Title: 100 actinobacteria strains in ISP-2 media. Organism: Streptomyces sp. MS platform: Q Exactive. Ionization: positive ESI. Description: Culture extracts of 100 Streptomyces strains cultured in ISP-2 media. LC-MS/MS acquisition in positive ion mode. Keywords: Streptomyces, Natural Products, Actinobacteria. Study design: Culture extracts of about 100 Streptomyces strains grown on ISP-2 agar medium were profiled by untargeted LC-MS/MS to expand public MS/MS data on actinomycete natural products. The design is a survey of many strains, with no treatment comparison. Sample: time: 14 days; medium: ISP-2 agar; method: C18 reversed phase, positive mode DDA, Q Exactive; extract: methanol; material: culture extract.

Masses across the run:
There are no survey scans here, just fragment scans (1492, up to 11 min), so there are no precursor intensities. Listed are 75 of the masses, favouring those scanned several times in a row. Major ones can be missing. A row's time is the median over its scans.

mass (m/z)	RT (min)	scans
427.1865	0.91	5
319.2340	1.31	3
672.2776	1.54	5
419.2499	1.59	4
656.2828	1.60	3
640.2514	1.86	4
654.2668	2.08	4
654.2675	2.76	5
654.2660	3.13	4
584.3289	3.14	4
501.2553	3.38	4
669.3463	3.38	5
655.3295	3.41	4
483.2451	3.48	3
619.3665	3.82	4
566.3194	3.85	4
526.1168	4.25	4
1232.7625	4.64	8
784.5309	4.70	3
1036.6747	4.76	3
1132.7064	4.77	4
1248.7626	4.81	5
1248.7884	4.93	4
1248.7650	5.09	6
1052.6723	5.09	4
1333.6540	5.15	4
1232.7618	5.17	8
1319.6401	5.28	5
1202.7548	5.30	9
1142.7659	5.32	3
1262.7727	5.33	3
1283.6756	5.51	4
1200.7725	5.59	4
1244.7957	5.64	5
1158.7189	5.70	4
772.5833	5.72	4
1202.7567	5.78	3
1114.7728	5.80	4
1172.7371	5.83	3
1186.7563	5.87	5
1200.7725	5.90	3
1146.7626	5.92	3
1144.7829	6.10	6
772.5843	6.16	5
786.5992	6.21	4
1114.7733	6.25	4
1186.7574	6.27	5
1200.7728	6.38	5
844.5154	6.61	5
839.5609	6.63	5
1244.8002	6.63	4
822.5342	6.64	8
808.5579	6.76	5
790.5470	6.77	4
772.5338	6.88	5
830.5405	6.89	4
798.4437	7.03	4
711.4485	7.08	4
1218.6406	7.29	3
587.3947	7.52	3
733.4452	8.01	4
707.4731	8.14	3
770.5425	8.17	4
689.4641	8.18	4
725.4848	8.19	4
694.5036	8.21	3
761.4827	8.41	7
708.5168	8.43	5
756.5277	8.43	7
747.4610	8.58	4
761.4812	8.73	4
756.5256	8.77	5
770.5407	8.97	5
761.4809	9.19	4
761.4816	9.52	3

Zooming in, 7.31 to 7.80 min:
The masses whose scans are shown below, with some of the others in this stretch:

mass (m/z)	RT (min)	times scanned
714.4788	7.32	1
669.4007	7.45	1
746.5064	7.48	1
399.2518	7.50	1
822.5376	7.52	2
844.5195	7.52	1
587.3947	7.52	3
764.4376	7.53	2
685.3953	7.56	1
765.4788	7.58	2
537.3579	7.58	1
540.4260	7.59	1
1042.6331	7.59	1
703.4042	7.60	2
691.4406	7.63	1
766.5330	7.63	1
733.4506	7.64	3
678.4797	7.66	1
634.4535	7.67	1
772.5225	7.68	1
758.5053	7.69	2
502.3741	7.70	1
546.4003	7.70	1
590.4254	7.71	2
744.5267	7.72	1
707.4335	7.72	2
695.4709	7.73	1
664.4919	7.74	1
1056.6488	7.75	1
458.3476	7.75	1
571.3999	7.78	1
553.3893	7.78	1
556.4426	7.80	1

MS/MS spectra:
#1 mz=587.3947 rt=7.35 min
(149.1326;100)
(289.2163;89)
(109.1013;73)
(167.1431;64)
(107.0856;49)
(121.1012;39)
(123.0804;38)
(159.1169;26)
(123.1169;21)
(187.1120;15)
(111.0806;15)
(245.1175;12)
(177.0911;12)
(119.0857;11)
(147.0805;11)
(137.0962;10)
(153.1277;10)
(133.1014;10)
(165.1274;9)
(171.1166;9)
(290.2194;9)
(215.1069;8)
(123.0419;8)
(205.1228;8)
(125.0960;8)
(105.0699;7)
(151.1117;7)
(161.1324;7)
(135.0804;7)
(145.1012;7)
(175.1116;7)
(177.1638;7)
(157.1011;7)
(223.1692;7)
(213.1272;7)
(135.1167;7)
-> The ion is C35H55O7+.
Peak formulas, by exact mass: 289.2163 C19H29O2+; 245.1175 C15H17O3+; 223.1692 C14H23O2+; 215.1069 C14H15O2+; 213.1272 C15H17O+; 205.1228 C13H17O2+; 187.1120 C13H15O+; 177.1638 C13H21+; 177.0911 C11H13O2+; 175.1116 C12H15O+; 171.1166 C13H15+; 167.1431 C11H19O+; 165.1274 C11H17O+; 161.1324 C12H17+; 159.1169 C12H15+; 157.1011 C12H13+; 153.1277 C10H17O+; 151.1117 C10H15O+; 149.1326 C11H17+; 147.0805 C10H11O+; 145.1012 C11H13+; 137.0962 C9H13O+; 135.1167 C10H15+; 135.0804 C9H11O+; 133.1014 C10H13+; 125.0960 C8H13O+; 123.1169 C9H15+; 123.0804 C8H11O+; 121.1012 C9H13+; 119.0857 C9H11+; 111.0806 C7H11O+; 109.1013 C8H13+; 107.0856 C8H11+; 105.0699 C8H9+

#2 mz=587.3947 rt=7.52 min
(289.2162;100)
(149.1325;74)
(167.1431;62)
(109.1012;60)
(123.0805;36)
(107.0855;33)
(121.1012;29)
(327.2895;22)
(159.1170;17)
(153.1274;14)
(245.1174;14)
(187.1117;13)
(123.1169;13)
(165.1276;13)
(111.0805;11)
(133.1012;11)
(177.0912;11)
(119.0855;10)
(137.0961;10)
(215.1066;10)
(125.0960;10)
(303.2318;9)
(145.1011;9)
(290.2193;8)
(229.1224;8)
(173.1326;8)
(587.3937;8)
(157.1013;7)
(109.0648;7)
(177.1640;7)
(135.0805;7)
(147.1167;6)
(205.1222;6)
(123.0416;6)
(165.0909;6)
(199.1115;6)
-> C35H55O7+; most likely C35H54O7 as [M+H]+. No structure assigned.
Peak formulas, by exact mass: 587.3937 C35H55O7+ precursor; 327.2895 C20H39O3+; 303.2318 C20H31O2+; 289.2162 C19H29O2+; 245.1174 C15H17O3+; 229.1224 C15H17O2+; 215.1066 C14H15O2+; 205.1222 C13H17O2+; 199.1115 C14H15O+; 187.1117 C13H15O+; 177.1640 C13H21+; 177.0912 C11H13O2+; 173.1326 C13H17+; 167.1431 C11H19O+; 165.1276 C11H17O+; 165.0909 C10H13O2+; 159.1170 C12H15+; 157.1013 C12H13+; 153.1274 C10H17O+; 149.1325 C11H17+; 147.1167 C11H15+; 145.1011 C11H13+; 137.0961 C9H13O+; 135.0805 C9H11O+; 133.1012 C10H13+; 125.0960 C8H13O+; 123.1169 C9H15+; 123.0805 C8H11O+; 121.1012 C9H13+; 119.0855 C9H11+; 111.0805 C7H11O+; 109.1012 C8H13+; 109.0648 C7H9O+; 107.0855 C8H11+

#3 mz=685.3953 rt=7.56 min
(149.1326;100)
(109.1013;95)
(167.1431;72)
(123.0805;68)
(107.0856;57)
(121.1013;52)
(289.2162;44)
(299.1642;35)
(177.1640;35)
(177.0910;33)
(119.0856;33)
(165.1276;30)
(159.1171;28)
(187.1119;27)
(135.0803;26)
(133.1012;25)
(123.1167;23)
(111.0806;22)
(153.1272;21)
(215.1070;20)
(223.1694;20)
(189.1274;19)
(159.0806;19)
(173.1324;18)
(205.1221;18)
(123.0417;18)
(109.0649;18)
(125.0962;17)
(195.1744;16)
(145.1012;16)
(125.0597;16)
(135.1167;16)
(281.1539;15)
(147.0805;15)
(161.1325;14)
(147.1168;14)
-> The ion is C39H57O10+. This ion alone may not settle the call.
Peak formulas, by exact mass: 299.1642 C19H23O3+; 289.2162 C19H29O2+; 281.1539 C19H21O2+; 223.1694 C14H23O2+; 215.1070 C14H15O2+; 205.1221 C13H17O2+; 195.1744 C13H23O+; 189.1274 C13H17O+; 187.1119 C13H15O+; 177.1640 C13H21+; 177.0910 C11H13O2+; 173.1324 C13H17+; 167.1431 C11H19O+; 165.1276 C11H17O+; 161.1325 C12H17+; 159.1171 C12H15+; 159.0806 C11H11O+; 153.1272 C10H17O+; 149.1326 C11H17+; 147.1168 C11H15+; 147.0805 C10H11O+; 145.1012 C11H13+; 135.1167 C10H15+; 135.0803 C9H11O+; 133.1012 C10H13+; 125.0962 C8H13O+; 125.0597 C7H9O2+; 123.1167 C9H15+; 123.0805 C8H11O+; 121.1013 C9H13+; 119.0856 C9H11+; 111.0806 C7H11O+; 109.1013 C8H13+; 109.0649 C7H9O+; 107.0856 C8H11+

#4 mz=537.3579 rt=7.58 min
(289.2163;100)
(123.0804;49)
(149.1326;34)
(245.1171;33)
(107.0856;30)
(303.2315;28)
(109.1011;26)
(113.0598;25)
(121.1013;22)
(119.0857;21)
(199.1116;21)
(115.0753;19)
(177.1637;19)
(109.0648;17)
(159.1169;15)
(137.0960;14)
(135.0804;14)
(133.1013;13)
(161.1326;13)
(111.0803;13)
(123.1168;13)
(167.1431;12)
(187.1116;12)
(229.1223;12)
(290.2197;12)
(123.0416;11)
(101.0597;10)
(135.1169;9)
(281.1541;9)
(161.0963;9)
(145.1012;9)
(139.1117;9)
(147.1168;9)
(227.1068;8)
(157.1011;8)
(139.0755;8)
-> Tentative composition C34H49O5+.
Peak formulas, by exact mass: 303.2315 C20H31O2+; 289.2163 C19H29O2+; 281.1541 C19H21O2+; 245.1171 C15H17O3+; 229.1223 C15H17O2+; 227.1068 C15H15O2+; 199.1116 C14H15O+; 187.1116 C13H15O+; 177.1637 C13H21+; 167.1431 C11H19O+; 161.1326 C12H17+; 161.0963 C11H13O+; 159.1169 C12H15+; 157.1011 C12H13+; 149.1326 C11H17+; 147.1168 C11H15+; 145.1012 C11H13+; 139.1117 C9H15O+; 139.0755 C8H11O2+; 137.0960 C9H13O+; 135.1169 C10H15+; 135.0804 C9H11O+; 133.1013 C10H13+; 123.1168 C9H15+; 123.0804 C8H11O+; 121.1013 C9H13+; 119.0857 C9H11+; 115.0753 C6H11O2+; 113.0598 C6H9O2+; 111.0803 C7H11O+; 109.1011 C8H13+; 109.0648 C7H9O+; 107.0856 C8H11+; 101.0597 C5H9O2+

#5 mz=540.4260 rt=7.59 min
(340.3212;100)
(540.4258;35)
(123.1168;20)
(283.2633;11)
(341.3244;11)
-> The ion is C31H58NO6+. Likely class: Fatty Acyls.
Peak formulas, by exact mass: 540.4258 C31H58NO6+ precursor; 340.3212 C21H42NO2+; 283.2633 C18H35O2+; 123.1168 C9H15+

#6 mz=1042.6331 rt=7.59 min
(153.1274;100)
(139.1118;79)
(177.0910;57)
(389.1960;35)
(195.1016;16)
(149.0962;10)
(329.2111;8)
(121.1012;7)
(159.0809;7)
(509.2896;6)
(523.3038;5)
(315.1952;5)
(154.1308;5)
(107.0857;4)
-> Formula C54H88O18, ion [M+NH4]+. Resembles Elaiophylin (CCC1C(C)OC(O)(C(C)C(O)C(C)C2OC(=O)C=CC=CC(C)C(C(C)C(O)C(C)C3(O)CC(OC4CC(O)C(O)C(C)O4)C(CC)C(C)O3)OC(=O)C=CC=CC2C)CC1OC1CC(O)C(O)C(C)O1) but not peak for peak; possibly an isomer.
Peak formulas, by exact mass: 389.1960 C22H29O6+; 329.2111 C21H29O3+; 195.1016 C11H15O3+; 177.0910 C11H13O2+; 159.0809 C11H11O+; 153.1274 C10H17O+; 149.0962 C10H13O+; 121.1012 C9H13+; 107.0857 C8H11+

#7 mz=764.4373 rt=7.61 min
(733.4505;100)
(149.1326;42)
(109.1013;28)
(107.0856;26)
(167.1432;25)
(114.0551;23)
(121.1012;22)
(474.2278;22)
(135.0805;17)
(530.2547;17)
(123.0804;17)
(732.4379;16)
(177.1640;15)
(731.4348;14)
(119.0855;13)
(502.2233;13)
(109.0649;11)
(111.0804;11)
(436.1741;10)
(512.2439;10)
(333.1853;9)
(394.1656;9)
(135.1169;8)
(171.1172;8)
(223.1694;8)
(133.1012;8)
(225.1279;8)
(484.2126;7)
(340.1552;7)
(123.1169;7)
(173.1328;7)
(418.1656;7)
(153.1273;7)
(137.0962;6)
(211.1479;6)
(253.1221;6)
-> By mass alone: 173.1328 C13H17+, 171.1172 C13H15+, 167.1432 C11H19O+, 153.1273 C10H17O+, 149.1326 C11H17+, 137.0962 C9H13O+, 135.1169 C10H15+, 135.0805 C9H11O+, 133.1012 C10H13+, 123.1169 C9H15+, 123.0804 C8H11O+, 121.1012 C9H13+, 119.0855 C9H11+, 114.0551 C5H8NO2+, 111.0804 C7H11O+, 109.1013 C8H13+, 109.0649 C7H9O+, 107.0856 C8H11+.

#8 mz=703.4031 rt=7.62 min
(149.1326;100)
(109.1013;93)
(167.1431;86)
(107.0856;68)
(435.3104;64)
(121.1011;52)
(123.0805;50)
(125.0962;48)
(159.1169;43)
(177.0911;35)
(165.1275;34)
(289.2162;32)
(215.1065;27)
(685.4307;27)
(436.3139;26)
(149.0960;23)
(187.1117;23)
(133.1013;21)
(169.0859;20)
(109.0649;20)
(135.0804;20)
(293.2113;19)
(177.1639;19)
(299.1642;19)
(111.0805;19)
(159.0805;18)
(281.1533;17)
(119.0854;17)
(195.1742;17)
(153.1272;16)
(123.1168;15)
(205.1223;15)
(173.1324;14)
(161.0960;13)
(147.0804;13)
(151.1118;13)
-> C39H59O11+; most likely C39H58O11 as [M+H]+. No structure assigned.
Peak formulas, by exact mass: 435.3104 C26H43O5+; 299.1642 C19H23O3+; 293.2113 C18H29O3+; 289.2162 C19H29O2+; 281.1533 C19H21O2+; 215.1065 C14H15O2+; 205.1223 C13H17O2+; 195.1742 C13H23O+; 187.1117 C13H15O+; 177.1639 C13H21+; 177.0911 C11H13O2+; 173.1324 C13H17+; 169.0859 C9H13O3+; 167.1431 C11H19O+; 165.1275 C11H17O+; 161.0960 C11H13O+; 159.1169 C12H15+; 159.0805 C11H11O+; 153.1272 C10H17O+; 151.1118 C10H15O+; 149.1326 C11H17+; 149.0960 C10H13O+; 147.0804 C10H11O+; 135.0804 C9H11O+; 133.1013 C10H13+; 125.0962 C8H13O+; 123.1168 C9H15+; 123.0805 C8H11O+; 121.1011 C9H13+; 119.0854 C9H11+; 111.0805 C7H11O+; 109.1013 C8H13+; 109.0649 C7H9O+; 107.0856 C8H11+

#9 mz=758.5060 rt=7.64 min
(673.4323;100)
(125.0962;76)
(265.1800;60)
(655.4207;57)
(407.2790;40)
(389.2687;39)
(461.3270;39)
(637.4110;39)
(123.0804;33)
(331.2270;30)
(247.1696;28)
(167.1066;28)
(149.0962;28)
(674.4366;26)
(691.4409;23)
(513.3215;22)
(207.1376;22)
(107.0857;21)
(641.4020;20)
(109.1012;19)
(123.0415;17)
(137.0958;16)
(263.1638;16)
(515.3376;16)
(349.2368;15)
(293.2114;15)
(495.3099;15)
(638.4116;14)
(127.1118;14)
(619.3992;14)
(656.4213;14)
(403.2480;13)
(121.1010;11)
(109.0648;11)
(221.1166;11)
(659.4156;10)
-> C40H72NO12+; most likely C40H68O12 as [M+NH4]+. No structure assigned.
Peak formulas, by exact mass: 691.4409 C39H63O10+; 673.4323 C39H61O9+; 659.4156 C38H59O9+; 655.4207 C39H59O8+; 461.3270 C28H45O5+; 407.2790 C24H39O5+; 403.2480 C24H35O5+; 389.2687 C24H37O4+; 349.2368 C21H33O4+; 331.2270 C21H31O3+; 293.2114 C18H29O3+; 265.1800 C16H25O3+; 263.1638 C16H23O3+; 247.1696 C16H23O2+; 221.1166 C13H17O3+; 207.1376 C13H19O2+; 167.1066 C10H15O2+; 149.0962 C10H13O+; 137.0958 C9H13O+; 127.1118 C8H15O+; 125.0962 C8H13O+; 123.0804 C8H11O+; 121.1010 C9H13+; 109.1012 C8H13+; 109.0648 C7H9O+; 107.0857 C8H11+

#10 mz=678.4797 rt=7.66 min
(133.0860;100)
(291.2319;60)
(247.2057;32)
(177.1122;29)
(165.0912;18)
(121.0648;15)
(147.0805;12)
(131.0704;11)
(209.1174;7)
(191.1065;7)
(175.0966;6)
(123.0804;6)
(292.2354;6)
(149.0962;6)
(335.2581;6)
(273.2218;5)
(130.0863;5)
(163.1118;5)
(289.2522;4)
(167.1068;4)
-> The ion is C35H68NO11+. Likely class: Phenol ethers.
Peak formulas, by exact mass: 335.2581 C21H35O3+; 291.2319 C19H31O2+; 289.2522 C20H33O+; 273.2218 C19H29O+; 247.2057 C17H27O+; 209.1174 C12H17O3+; 191.1065 C12H15O2+; 177.1122 C8H17O4+; 175.0966 C8H15O4+; 167.1068 C10H15O2+; 165.0912 C10H13O2+; 163.1118 C11H15O+; 149.0962 C10H13O+; 147.0805 C10H11O+; 133.0860 C6H13O3+; 131.0704 C6H11O3+; 123.0804 C8H11O+; 121.0648 C8H9O+

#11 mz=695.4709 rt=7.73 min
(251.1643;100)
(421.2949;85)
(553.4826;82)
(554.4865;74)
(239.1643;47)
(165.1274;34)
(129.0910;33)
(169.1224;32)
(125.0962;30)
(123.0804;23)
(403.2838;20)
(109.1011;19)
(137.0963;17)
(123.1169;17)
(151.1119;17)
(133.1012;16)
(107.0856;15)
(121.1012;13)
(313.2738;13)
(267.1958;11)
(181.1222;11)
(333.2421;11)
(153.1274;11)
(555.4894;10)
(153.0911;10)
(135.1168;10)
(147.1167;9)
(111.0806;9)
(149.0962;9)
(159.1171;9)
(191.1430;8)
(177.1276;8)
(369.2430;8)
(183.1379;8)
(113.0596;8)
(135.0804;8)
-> By mass alone: 169.1224 C10H17O2+, 165.1274 C11H17O+, 159.1171 C12H15+, 153.1274 C10H17O+, 153.0911 C9H13O2+, 151.1119 C10H15O+, 149.0962 C10H13O+, 147.1167 C11H15+, 137.0963 C9H13O+, 135.1168 C10H15+, 135.0804 C9H11O+, 133.1012 C10H13+, 129.0910 C7H13O2+, 125.0962 C8H13O+, 123.1169 C9H15+, 123.0804 C8H11O+, 121.1012 C9H13+, 113.0596 C6H9O2+, 111.0806 C7H11O+, 109.1011 C8H13+, 107.0856 C8H11+.

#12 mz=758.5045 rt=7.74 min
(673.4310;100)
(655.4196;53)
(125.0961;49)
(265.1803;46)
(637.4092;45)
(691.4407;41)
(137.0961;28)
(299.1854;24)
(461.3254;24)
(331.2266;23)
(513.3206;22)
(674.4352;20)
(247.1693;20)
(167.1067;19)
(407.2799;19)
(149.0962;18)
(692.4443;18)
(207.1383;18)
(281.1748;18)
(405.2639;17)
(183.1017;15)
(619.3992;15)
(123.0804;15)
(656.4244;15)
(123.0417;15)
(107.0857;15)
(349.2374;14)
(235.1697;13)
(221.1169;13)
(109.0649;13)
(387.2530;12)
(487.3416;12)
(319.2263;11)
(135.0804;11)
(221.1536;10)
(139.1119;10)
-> C40H72NO12+; most likely C40H68O12 as [M+NH4]+. No structure assigned.
Peak formulas, by exact mass: 691.4407 C39H63O10+; 673.4310 C39H61O9+; 655.4196 C39H59O8+; 461.3254 C28H45O5+; 407.2799 C24H39O5+; 405.2639 C24H37O5+; 387.2530 C24H35O4+; 349.2374 C21H33O4+; 331.2266 C21H31O3+; 319.2263 C20H31O3+; 299.1854 C16H27O5+; 281.1748 C16H25O4+; 265.1803 C16H25O3+; 247.1693 C16H23O2+; 235.1697 C15H23O2+; 221.1536 C14H21O2+; 221.1169 C13H17O3+; 207.1383 C13H19O2+; 183.1017 C10H15O3+; 167.1067 C10H15O2+; 149.0962 C10H13O+; 139.1119 C9H15O+; 137.0961 C9H13O+; 135.0804 C9H11O+; 125.0961 C8H13O+; 123.0804 C8H11O+; 109.0649 C7H9O+; 107.0857 C8H11+

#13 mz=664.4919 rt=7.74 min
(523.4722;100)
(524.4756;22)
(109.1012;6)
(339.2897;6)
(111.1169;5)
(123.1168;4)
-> phosphatidylethanolamine; PE 30:0; C35H70NO8P; [M+H]+. Sum composition; the individual chains are not resolved.
Peak formulas, by exact mass: 523.4722 C33H63O4+; 339.2897 C21H39O3+; 123.1168 C9H15+; 111.1169 C8H15+; 109.1012 C8H13+

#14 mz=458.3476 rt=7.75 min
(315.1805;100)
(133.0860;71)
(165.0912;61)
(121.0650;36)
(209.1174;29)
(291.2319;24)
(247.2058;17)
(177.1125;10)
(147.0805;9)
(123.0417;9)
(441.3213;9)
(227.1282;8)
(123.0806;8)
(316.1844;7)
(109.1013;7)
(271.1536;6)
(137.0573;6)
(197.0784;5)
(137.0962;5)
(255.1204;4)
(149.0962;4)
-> C25H48NO6+; most likely C25H44O6 as [M+NH4]+. No structure assigned. Likely class: Benzene and substituted derivatives.
Ranked candidates for C25H44O6 [M+NH4]+: 0.43 CCCCCCC(C)(C)c1ccc(OCCOCCOCCOCCOCCO)cc1; 0.11 CCCCCCCCCc1ccc(OCCOCCOCCOCCOCCO)cc1; 0.04 CCCCCC(C)(CC)c1ccc(OCCOCCOCCOCCOCCO)cc1; 0.04 CCC(C)CCC(CC)c1ccc(OCCOCCOCCOCCOCCO)cc1; 0.38 none of these
Peak formulas, by exact mass: 441.3213 C25H45O6+ (NH3 lost); 315.1805 C16H27O6+; 271.1536 C14H23O5+; 247.2058 C17H27O+; 227.1282 C12H19O4+; 209.1174 C12H17O3+; 165.0912 C10H13O2+; 149.0962 C10H13O+; 147.0805 C10H11O+; 137.0962 C9H13O+; 123.0806 C8H11O+; 121.0650 C8H9O+; 109.1013 C8H13+

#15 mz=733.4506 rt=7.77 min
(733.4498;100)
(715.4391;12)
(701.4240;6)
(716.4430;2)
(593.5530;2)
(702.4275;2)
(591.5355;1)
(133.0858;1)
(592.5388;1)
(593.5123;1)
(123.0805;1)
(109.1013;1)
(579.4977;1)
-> C39H66NaO11+; most likely C39H66O11 as [M+Na]+. No structure assigned. This ion alone may not settle the call.
Peak formulas, by exact mass: 733.4498 C39H66NaO11+ precursor; 715.4391 C39H64NaO10+ (H2O lost); 701.4240 C38H62NaO10+ (CH4O lost); 123.0805 C8H11O+; 109.1013 C8H13+

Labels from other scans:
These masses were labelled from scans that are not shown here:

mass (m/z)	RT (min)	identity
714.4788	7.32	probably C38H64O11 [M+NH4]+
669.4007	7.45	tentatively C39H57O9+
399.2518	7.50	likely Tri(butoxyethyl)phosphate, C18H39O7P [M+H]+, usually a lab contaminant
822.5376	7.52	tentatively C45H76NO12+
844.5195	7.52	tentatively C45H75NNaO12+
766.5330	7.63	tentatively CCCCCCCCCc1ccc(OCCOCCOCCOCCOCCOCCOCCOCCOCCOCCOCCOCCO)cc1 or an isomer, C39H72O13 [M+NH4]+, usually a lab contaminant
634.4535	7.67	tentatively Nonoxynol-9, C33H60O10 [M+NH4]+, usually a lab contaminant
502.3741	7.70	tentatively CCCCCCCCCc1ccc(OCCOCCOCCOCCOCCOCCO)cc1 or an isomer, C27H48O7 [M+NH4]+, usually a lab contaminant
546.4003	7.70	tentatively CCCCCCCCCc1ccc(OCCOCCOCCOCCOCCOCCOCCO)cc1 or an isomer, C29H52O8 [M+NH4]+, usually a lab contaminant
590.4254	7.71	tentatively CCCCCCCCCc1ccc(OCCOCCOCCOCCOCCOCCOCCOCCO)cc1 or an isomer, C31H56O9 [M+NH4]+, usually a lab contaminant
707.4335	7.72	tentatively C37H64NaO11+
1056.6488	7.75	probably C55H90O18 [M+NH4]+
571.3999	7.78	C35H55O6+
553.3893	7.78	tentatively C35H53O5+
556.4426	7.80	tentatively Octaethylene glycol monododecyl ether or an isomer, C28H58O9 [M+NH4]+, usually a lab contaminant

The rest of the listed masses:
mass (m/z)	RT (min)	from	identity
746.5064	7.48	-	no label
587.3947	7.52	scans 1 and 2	probably C35H54O7 [M+H]+
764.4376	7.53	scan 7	no label
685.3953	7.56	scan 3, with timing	probably [M+H-H2O]+ of the molecule that gives 703.4042 (C39H58O11)
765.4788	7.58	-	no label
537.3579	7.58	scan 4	tentatively C34H49O5+
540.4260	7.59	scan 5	C31H58NO6+
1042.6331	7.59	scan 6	tentatively Elaiophylin or an isomer, C54H88O18 [M+NH4]+
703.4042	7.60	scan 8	probably C39H58O11 [M+H]+
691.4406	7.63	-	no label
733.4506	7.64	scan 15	probably C39H66O11 [M+Na]+
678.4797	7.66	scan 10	C35H68NO11+, in a PEG-type series, so probably a contaminant
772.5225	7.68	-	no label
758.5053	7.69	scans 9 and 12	probably C40H68O12 [M+NH4]+
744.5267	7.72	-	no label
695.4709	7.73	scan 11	no label
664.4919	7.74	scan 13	PE 30:0, C35H70NO8P [M+H]+
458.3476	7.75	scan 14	probably C25H44O6 [M+NH4]+, in a PEG-type series, so probably a contaminant

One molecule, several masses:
- At 7.60 min, 2 masses probably come from one molecule, C39H58O11: 703.4042 [M+H]+ and 685.3953 [M+H-H2O]+.